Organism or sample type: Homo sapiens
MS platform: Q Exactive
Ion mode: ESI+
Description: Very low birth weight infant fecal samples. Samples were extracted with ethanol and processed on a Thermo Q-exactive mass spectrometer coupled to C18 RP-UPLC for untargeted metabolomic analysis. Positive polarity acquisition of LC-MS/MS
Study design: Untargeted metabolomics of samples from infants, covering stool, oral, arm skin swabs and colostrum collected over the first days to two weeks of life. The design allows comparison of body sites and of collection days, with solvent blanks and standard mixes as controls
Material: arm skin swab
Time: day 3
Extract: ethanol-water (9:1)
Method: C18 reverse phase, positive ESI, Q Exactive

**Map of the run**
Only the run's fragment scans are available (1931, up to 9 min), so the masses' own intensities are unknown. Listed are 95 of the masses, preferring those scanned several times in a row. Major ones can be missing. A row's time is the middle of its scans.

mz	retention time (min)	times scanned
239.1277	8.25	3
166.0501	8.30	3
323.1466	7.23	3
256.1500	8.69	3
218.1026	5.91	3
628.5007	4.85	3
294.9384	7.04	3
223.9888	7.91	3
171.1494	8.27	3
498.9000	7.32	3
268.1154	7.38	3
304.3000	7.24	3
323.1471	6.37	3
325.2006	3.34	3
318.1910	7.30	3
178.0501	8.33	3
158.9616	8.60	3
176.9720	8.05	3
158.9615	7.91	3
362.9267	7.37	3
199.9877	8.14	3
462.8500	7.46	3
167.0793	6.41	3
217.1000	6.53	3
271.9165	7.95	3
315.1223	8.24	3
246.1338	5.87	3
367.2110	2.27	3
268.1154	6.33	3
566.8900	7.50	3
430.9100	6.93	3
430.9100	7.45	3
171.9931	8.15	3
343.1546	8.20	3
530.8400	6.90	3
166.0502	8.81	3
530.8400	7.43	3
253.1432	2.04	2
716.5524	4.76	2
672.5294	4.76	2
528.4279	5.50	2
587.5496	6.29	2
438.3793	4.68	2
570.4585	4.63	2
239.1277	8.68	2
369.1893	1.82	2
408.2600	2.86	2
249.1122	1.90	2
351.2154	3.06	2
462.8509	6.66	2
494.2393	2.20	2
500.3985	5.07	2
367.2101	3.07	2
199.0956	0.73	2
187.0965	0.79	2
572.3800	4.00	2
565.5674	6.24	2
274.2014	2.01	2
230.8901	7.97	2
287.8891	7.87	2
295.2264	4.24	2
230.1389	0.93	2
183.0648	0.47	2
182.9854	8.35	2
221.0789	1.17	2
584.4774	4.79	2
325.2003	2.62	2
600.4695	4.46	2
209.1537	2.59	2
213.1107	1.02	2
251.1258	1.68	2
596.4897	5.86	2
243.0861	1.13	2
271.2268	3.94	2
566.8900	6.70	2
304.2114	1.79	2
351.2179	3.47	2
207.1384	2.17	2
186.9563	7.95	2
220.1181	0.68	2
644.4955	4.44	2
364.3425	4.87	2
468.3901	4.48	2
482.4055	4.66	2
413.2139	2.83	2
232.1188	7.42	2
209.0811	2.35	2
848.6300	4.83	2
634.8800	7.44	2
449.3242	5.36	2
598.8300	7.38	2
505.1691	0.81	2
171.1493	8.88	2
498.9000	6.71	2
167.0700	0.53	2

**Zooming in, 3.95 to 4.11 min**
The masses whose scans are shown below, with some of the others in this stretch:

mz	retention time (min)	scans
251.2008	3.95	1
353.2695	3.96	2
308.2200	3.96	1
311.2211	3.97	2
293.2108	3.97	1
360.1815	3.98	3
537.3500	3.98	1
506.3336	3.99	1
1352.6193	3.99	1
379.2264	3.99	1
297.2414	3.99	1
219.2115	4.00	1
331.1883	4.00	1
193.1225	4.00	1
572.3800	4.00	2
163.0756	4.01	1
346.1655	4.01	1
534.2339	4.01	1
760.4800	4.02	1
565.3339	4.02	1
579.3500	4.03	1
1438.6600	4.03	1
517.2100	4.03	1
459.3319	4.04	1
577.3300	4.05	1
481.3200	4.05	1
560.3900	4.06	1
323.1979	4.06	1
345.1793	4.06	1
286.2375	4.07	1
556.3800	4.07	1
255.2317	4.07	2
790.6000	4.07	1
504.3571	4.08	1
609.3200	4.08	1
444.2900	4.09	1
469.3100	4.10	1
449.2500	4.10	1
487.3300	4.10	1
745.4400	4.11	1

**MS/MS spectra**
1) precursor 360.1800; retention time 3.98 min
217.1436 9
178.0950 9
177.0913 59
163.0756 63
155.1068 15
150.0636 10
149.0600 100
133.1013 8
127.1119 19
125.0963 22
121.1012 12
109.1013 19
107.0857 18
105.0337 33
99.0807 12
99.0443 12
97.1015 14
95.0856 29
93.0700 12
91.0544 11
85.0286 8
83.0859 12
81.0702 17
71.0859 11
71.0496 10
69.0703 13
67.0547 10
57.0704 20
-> Likely formula C20H22O5 ([M+NH4]+, ion C20H26NO5+).
Annotated peaks: 217.1436: C11H21O4+; 177.0913: C11H13O2+; 163.0756: C10H11O2+; 155.1068: C9H15O2+; 149.0600: C9H9O2+; 133.1013: C10H13+; 127.1119: C8H15O+; 109.1013: C8H13+; 107.0857: C8H11+; 105.0337: C7H5O+; 99.0807: C6H11O+; 99.0443: C5H7O2+; 97.1015: C7H13+; 95.0856: C7H11+; 93.0700: C7H9+; 91.0544: C7H7+; 85.0286: C4H5O2+; 83.0859: C6H11+; 81.0702: C6H9+; 71.0859: C5H11+; 71.0496: C4H7O+; 69.0703: C5H9+; 67.0547: C5H7+; 57.0704: C4H9+
Ranked candidates for C20H22O5 [M+NH4]+: Di(propylene glycol) dibenzoate, CC(COCC(C)OC(=O)c1ccccc1)OC(=O)c1ccccc1 (5%); O=C(CCc1ccccc1)OCCOCCOC(=O)c1ccccc1 (in silico) (5%); something else (90%)

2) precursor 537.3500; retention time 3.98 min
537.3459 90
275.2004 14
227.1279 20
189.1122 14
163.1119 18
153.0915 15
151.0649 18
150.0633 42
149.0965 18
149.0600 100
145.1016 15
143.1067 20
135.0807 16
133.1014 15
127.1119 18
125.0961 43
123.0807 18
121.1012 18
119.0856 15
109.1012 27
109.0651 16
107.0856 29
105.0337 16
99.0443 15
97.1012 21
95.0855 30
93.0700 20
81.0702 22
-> By mass alone: 145.1016 C11H13+, 133.1014 C10H13+, 119.0856 C9H11+, 109.1012 C8H13+, 107.0856 C8H11+, 97.1012 C7H13+, 95.0855 C7H11+, 93.0700 C7H9+, 81.0702 C6H9+. No confident formula. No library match.

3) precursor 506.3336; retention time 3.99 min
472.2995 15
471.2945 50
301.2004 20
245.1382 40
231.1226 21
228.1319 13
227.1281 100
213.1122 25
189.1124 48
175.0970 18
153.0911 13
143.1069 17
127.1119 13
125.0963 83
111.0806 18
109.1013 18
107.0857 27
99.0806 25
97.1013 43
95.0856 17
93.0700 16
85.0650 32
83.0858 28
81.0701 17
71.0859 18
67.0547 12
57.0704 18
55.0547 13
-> Likely formula C25H44O9 ([M+NH4]+, ion C25H48NO9+).
Annotated peaks: 471.2945: C25H43O8+ (H2O + NH3 lost); 301.2004: C16H29O5+; 245.1382: C12H21O5+; 231.1226: C11H19O5+; 227.1281: C12H19O4+; 213.1122: C11H17O4+; 189.1124: C9H17O4+; 175.0970: C8H15O4+; 153.0911: C9H13O2+; 143.1069: C8H15O2+; 127.1119: C8H15O+; 111.0806: C7H11O+; 109.1013: C8H13+; 107.0857: C8H11+; 99.0806: C6H11O+; 97.1013: C7H13+; 95.0856: C7H11+; 93.0700: C7H9+; 85.0650: C5H9O+; 83.0858: C6H11+; 81.0701: C6H9+; 71.0859: C5H11+; 67.0547: C5H7+; 57.0704: C4H9+; 55.0547: C4H7+

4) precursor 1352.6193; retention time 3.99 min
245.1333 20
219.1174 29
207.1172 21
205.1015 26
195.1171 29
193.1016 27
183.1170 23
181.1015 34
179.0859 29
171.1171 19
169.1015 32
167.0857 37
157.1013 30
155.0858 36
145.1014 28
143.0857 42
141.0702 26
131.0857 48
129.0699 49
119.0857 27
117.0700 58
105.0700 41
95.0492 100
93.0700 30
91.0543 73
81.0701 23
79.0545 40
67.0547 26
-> By mass alone: 171.1171 C13H15+, 169.1015 C13H13+, 157.1013 C12H13+, 155.0858 C12H11+, 145.1014 C11H13+, 143.0857 C11H11+, 141.0702 C11H9+, 131.0857 C10H11+, 129.0699 C10H9+, 119.0857 C9H11+, 117.0700 C9H9+, 105.0700 C8H9+, 93.0700 C7H9+, 91.0543 C7H7+, 81.0701 C6H9+, 79.0545 C6H7+, 67.0547 C5H7+. No confident formula. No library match.

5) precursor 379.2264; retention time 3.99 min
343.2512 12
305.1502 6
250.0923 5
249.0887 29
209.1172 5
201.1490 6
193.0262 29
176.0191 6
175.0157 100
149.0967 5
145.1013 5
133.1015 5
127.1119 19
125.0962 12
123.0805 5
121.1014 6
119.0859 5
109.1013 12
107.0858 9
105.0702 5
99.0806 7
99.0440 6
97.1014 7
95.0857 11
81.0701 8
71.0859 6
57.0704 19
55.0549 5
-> Precursor loses HCl to 343.2512. By mass alone: 109.1013 C8H13+, 107.0858 C8H11+, 97.1014 C7H13+, 95.0857 C7H11+, 81.0701 C6H9+, 71.0859 C5H11+, 57.0704 C4H9+. No confident formula. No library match.

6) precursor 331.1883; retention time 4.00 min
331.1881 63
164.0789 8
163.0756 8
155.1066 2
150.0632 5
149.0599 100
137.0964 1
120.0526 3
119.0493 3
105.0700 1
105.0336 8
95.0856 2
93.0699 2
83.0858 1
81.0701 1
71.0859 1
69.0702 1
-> [M+Na]+ of C18H28O4; best candidate, uncertain: 2-(2-heptoxyethoxy)ethyl benzoate, CCCCCCCOCCOCCOC(=O)c1ccccc1.
Annotated peaks: 331.1881: C18H28NaO4+ precursor; 163.0756: C10H11O2+; 149.0599: C9H9O2+; 105.0336: C7H5O+
Ranked candidates for C18H28O4 [M+Na]+: 2-(2-heptoxyethoxy)ethyl benzoate, CCCCCCCOCCOCCOC(=O)c1ccccc1 (57%); something else (43%)

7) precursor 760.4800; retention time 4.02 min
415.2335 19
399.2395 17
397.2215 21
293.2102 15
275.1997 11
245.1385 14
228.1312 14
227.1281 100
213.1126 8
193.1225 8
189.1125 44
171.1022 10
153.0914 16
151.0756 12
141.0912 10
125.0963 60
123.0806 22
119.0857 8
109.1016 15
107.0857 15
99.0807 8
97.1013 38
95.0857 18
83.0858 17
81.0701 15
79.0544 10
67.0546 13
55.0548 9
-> Best ion formula, uncertain: C39H70NO13+. This scan alone may not settle the call.
Annotated peaks: 415.2335: C21H35O8+; 399.2395: C21H35O7+; 397.2215: C21H33O7+; 293.2102: C18H29O3+; 275.1997: C18H27O2+; 245.1385: C12H21O5+; 227.1281: C12H19O4+; 213.1126: C11H17O4+; 193.1225: C12H17O2+; 189.1125: C9H17O4+; 171.1022: C9H15O3+; 153.0914: C9H13O2+; 151.0756: C9H11O2+; 141.0912: C8H13O2+; 119.0857: C9H11+; 109.1016: C8H13+; 107.0857: C8H11+; 99.0807: C6H11O+; 97.1013: C7H13+; 95.0857: C7H11+; 83.0858: C6H11+; 81.0701: C6H9+; 79.0544: C6H7+; 67.0546: C5H7+; 55.0548: C4H7+

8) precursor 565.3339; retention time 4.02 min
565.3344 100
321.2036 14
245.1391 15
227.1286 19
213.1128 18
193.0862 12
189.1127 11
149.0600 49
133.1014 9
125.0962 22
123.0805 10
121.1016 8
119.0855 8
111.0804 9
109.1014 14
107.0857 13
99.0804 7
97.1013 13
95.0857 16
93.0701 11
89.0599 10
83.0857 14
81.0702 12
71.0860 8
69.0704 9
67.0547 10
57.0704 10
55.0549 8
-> Best ion formula, uncertain: C29H50NaO9+. This ion alone may not settle the call.
Annotated peaks: 565.3344: C29H50NaO9+ precursor; 321.2036: C17H30NaO4+; 245.1391: C12H21O5+; 227.1286: C12H19O4+; 213.1128: C11H17O4+; 193.0862: C11H13O3+; 189.1127: C9H17O4+; 149.0600: C9H9O2+; 133.1014: C10H13+; 119.0855: C9H11+; 111.0804: C7H11O+; 109.1014: C8H13+; 107.0857: C8H11+; 99.0804: C6H11O+; 97.1013: C7H13+; 95.0857: C7H11+; 93.0701: C7H9+; 89.0599: C4H9O2+; 83.0857: C6H11+; 81.0702: C6H9+; 71.0860: C5H11+; 69.0704: C5H9+; 67.0547: C5H7+; 57.0704: C4H9+; 55.0549: C4H7+

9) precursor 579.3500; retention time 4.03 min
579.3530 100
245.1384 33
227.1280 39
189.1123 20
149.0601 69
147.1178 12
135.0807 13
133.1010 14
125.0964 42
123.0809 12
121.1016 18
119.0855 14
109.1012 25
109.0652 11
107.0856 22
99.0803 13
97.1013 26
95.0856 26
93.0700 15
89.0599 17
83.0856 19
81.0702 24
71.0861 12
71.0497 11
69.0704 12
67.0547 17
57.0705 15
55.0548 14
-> Best ion formula, uncertain: C30H52NaO9+. This ion alone may not settle the call.
Annotated peaks: 579.3530: C30H52NaO9+ precursor; 245.1384: C12H21O5+; 227.1280: C12H19O4+; 189.1123: C9H17O4+; 149.0601: C9H9O2+; 147.1178: C11H15+; 133.1010: C10H13+; 119.0855: C9H11+; 109.1012: C8H13+; 109.0652: C7H9O+; 107.0856: C8H11+; 99.0803: C6H11O+; 97.1013: C7H13+; 95.0856: C7H11+; 93.0700: C7H9+; 89.0599: C4H9O2+; 83.0856: C6H11+; 81.0702: C6H9+; 71.0861: C5H11+; 71.0497: C4H7O+; 69.0704: C5H9+; 67.0547: C5H7+; 57.0705: C4H9+; 55.0548: C4H7+

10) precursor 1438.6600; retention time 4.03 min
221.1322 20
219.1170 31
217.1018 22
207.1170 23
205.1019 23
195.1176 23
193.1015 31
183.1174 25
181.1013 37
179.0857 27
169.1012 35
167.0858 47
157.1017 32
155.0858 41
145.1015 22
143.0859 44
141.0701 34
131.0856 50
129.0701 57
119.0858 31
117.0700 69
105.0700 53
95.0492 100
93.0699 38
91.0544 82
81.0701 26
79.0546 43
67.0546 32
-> By mass alone: 169.1012 C13H13+, 157.1017 C12H13+, 155.0858 C12H11+, 145.1015 C11H13+, 143.0859 C11H11+, 141.0701 C11H9+, 131.0856 C10H11+, 129.0701 C10H9+, 119.0858 C9H11+, 117.0700 C9H9+, 105.0700 C8H9+, 93.0699 C7H9+, 91.0544 C7H7+, 81.0701 C6H9+, 79.0546 C6H7+, 67.0546 C5H7+. No confident formula. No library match.

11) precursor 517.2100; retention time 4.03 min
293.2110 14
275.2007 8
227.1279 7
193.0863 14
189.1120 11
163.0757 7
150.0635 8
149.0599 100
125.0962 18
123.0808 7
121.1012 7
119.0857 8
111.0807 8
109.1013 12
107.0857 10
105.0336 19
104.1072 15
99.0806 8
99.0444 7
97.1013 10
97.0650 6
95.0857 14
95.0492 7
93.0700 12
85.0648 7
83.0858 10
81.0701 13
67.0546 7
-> Best ion formula, uncertain: C27H33O10+.
Annotated peaks: 275.2007: C18H27O2+; 227.1279: C12H19O4+; 193.0863: C11H13O3+; 189.1120: C9H17O4+; 163.0757: C10H11O2+; 149.0599: C9H9O2+; 119.0857: C9H11+; 111.0807: C7H11O+; 109.1013: C8H13+; 107.0857: C8H11+; 105.0336: C7H5O+; 99.0806: C6H11O+; 99.0444: C5H7O2+; 97.1013: C7H13+; 97.0650: C6H9O+; 95.0857: C7H11+; 95.0492: C6H7O+; 93.0700: C7H9+; 85.0648: C5H9O+; 83.0858: C6H11+; 81.0701: C6H9+; 67.0546: C5H7+
Ranked candidates for C27H32O10 [M+H]+: O=C(CCCC(=O)OCCOCCOC(=O)c1ccccc1)OCCOCCOC(=O)c1ccccc1 (in silico) (11%); something else (89%)

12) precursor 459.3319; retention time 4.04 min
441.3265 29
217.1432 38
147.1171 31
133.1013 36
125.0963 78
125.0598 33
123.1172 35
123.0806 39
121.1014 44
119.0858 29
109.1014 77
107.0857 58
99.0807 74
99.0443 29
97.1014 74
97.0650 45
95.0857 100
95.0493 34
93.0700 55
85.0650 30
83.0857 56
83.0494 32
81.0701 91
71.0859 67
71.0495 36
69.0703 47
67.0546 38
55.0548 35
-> Tentative formulas, best first: C25H47O7+ 0.58. Top candidate: [M+H]+ of C25H46O7. Assuming C25H47O7+: assigned ions: 217.1432 C11H21O4+, 147.1171 C11H15+, 133.1013 C10H13+, 125.0598 C7H9O2+, 123.1172 C9H15+, 119.0858 C9H11+, 109.1014 C8H13+, 107.0857 C8H11+, 99.0807 C6H11O+, 99.0443 C5H7O2+, 97.1014 C7H13+, 97.0650 C6H9O+, 95.0857 C7H11+, 95.0493 C6H7O+, 93.0700 C7H9+, 85.0650 C5H9O+, 83.0857 C6H11+, 83.0494 C5H7O+, 81.0701 C6H9+, 71.0859 C5H11+, 71.0495 C4H7O+, 69.0703 C5H9+, 67.0546 C5H7+, 55.0548 C4H7+. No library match.

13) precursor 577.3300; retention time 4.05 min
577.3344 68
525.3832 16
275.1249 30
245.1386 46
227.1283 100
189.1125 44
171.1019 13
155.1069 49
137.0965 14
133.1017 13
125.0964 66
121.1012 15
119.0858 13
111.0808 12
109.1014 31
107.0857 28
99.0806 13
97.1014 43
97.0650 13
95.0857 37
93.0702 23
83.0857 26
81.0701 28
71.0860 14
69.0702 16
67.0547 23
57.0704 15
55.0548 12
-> Best ion formula, uncertain: C30H50NaO9+. This scan alone may not settle the call.
Annotated peaks: 577.3344: C30H50NaO9+ precursor; 275.1249: C14H20NaO4+; 245.1386: C12H21O5+; 227.1283: C12H19O4+; 189.1125: C9H17O4+; 171.1019: C9H15O3+; 155.1069: C9H15O2+; 137.0965: C9H13O+; 133.1017: C10H13+; 119.0858: C9H11+; 111.0808: C7H11O+; 109.1014: C8H13+; 107.0857: C8H11+; 99.0806: C6H11O+; 97.1014: C7H13+; 97.0650: C6H9O+; 95.0857: C7H11+; 93.0702: C7H9+; 83.0857: C6H11+; 81.0701: C6H9+; 71.0860: C5H11+; 69.0702: C5H9+; 67.0547: C5H7+; 57.0704: C4H9+; 55.0548: C4H7+

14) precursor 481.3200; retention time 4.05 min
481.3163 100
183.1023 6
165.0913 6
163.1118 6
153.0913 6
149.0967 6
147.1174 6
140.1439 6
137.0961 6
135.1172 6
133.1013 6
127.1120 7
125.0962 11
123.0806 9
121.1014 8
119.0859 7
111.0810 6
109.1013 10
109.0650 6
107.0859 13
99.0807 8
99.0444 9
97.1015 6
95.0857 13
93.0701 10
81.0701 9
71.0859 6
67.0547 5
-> Best ion formula, uncertain: C27H45O7+. This scan alone may not settle the call.
Annotated peaks: 481.3163: C27H45O7+ precursor; 183.1023: C10H15O3+; 165.0913: C10H13O2+; 163.1118: C11H15O+; 153.0913: C9H13O2+; 149.0967: C10H13O+; 147.1174: C11H15+; 137.0961: C9H13O+; 135.1172: C10H15+; 133.1013: C10H13+; 127.1120: C8H15O+; 119.0859: C9H11+; 111.0810: C7H11O+; 109.1013: C8H13+; 109.0650: C7H9O+; 107.0859: C8H11+; 99.0807: C6H11O+; 99.0444: C5H7O2+; 97.1015: C7H13+; 95.0857: C7H11+; 93.0701: C7H9+; 81.0701: C6H9+; 71.0859: C5H11+; 67.0547: C5H7+

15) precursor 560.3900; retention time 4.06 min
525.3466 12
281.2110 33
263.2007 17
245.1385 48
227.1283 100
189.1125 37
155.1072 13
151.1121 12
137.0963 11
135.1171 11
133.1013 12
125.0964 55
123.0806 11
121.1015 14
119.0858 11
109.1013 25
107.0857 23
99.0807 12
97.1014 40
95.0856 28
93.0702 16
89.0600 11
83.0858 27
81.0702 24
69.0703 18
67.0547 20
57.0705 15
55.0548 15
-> By mass alone: 135.1171 C10H15+, 133.1013 C10H13+, 119.0858 C9H11+, 109.1013 C8H13+, 107.0857 C8H11+, 97.1014 C7H13+, 95.0856 C7H11+, 93.0702 C7H9+, 89.0600 C4H9O2+, 83.0858 C6H11+, 81.0702 C6H9+, 69.0703 C5H9+, 67.0547 C5H7+, 57.0705 C4H9+, 55.0548 C4H7+. Tentative formulas, best first: C28H54N3O8+ 0.09. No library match.

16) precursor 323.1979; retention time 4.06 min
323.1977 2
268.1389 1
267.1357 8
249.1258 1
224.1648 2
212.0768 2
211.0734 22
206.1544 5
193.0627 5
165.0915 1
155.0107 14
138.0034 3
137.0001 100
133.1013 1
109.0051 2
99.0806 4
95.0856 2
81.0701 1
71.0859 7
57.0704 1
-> Likely butyl 3-dibutoxyphosphorylpropanoate, CCCCOC(=O)CCP(=O)(OCCCC)OCCCC (C15H31O5P, [M+H]+). Likely class: Organic phosphonic acids and derivatives.
Annotated peaks: 323.1977: C15H32O5P+ precursor; 267.1357: C11H24O5P+ (C4H8 lost); 211.0734: C7H16O5P+; 193.0627: C7H14O4P+; 155.0107: C3H8O5P+; 137.0001: C3H6O4P+; 99.0806: C6H11O+; 71.0859: C5H11+
Ranked candidates for C15H31O5P [M+H]+: butyl 3-dibutoxyphosphorylpropanoate, CCCCOC(=O)CCP(=O)(OCCCC)OCCCC (72%); something else (28%)

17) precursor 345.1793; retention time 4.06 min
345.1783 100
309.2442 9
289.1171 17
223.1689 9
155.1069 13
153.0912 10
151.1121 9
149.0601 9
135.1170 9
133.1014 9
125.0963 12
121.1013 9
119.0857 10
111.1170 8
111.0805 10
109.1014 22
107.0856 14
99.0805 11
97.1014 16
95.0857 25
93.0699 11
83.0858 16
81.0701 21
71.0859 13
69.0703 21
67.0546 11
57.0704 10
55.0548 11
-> Appears at about the same time as scan 16, and the two masses fit one molecule, C15H31O5P, as [M+H]+ there and [M+Na]+ here. From this scan alone: Precursor loses C4H8 to 289.1171. By mass alone: 135.1170 C10H15+, 133.1014 C10H13+, 119.0857 C9H11+, 111.1170 C8H15+, 109.1014 C8H13+, 107.0856 C8H11+, 97.1014 C7H13+, 95.0857 C7H11+, 93.0699 C7H9+, 83.0858 C6H11+, 81.0701 C6H9+, 71.0859 C5H11+, 69.0703 C5H9+, 67.0546 C5H7+, 57.0704 C4H9+, 55.0548 C4H7+. Tentative formulas, best first: C19H25N2O4+ 0.10. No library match.

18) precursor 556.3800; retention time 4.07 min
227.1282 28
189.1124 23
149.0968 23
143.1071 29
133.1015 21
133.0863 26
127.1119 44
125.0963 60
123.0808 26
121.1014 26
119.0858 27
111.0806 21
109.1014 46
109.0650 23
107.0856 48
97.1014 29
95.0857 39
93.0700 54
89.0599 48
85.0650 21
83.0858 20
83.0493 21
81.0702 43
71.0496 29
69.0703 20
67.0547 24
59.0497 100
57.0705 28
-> Best ion formula, uncertain: C30H54NO8+. This ion alone may not settle the call.
Annotated peaks: 227.1282: C12H19O4+; 189.1124: C9H17O4+; 149.0968: C10H13O+; 143.1071: C8H15O2+; 133.1015: C10H13+; 127.1119: C8H15O+; 119.0858: C9H11+; 111.0806: C7H11O+; 109.1014: C8H13+; 109.0650: C7H9O+; 107.0856: C8H11+; 97.1014: C7H13+; 95.0857: C7H11+; 93.0700: C7H9+; 85.0650: C5H9O+; 83.0858: C6H11+; 83.0493: C5H7O+; 81.0702: C6H9+; 71.0496: C4H7O+; 69.0703: C5H9+; 67.0547: C5H7+; 59.0497: C3H7O+; 57.0705: C4H9+

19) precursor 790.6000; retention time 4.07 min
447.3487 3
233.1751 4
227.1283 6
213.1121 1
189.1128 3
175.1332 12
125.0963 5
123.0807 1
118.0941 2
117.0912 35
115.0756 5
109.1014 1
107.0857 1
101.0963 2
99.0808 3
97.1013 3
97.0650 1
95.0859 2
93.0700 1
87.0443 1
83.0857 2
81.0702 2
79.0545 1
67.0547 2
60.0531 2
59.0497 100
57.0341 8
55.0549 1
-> By mass alone: 59.0497 C3H7O+, 57.0341 C3H5O+. No confident formula. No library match.

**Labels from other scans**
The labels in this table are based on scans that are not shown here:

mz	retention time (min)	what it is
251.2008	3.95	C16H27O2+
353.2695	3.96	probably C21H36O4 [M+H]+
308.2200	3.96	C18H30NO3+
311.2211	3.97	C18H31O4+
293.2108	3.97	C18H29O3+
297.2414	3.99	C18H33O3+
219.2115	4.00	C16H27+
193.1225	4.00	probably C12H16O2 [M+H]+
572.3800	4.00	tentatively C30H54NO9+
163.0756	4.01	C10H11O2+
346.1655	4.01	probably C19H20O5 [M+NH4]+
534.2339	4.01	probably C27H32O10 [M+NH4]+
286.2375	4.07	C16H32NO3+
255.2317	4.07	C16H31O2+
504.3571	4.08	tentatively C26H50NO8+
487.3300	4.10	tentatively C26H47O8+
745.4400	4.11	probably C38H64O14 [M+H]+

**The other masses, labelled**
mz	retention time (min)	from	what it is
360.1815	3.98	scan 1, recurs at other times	probably C20H22O5 [M+NH4]+ (perhaps background, or a peak's tail)
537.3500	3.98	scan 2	unknown
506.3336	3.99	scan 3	probably C25H44O9 [M+NH4]+
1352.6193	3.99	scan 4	unknown
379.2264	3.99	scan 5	unknown
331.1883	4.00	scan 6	tentatively 2-(2-heptoxyethoxy)ethyl benzoate, C18H28O4 [M+Na]+, usually a lab contaminant
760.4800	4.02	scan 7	tentatively C39H70NO13+
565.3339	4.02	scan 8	tentatively C29H50NaO9+
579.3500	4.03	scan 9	tentatively C30H52NaO9+
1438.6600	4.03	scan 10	unknown
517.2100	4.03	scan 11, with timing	probably [M+H]+ of the molecule that gives 534.2339 (C27H32O10)
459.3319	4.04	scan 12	unknown
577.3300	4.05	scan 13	tentatively C30H50NaO9+
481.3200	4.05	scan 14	tentatively C27H45O7+
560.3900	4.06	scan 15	unknown
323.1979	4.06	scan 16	likely butyl 3-dibutoxyphosphorylpropanoate, C15H31O5P [M+H]+, usually a lab contaminant
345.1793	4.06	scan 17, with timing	probably [M+Na]+ of the molecule that gives 323.1979 (likely butyl 3-dibutoxyphosphorylpropanoate), usually a lab contaminant
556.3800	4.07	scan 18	tentatively C30H54NO8+
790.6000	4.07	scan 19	unknown
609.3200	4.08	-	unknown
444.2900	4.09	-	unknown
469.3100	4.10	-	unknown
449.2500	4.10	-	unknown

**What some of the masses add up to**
- At 4.01 min, 2 masses probably come from one molecule, C27H32O10: 534.2339 [M+NH4]+ and 517.2100 [M+H]+.
- At 4.06 min, 2 masses probably come from one molecule, likely butyl 3-dibutoxyphosphorylpropanoate (C15H31O5P), usually a lab contaminant: 323.1979 [M+H]+ and 345.1793 [M+Na]+.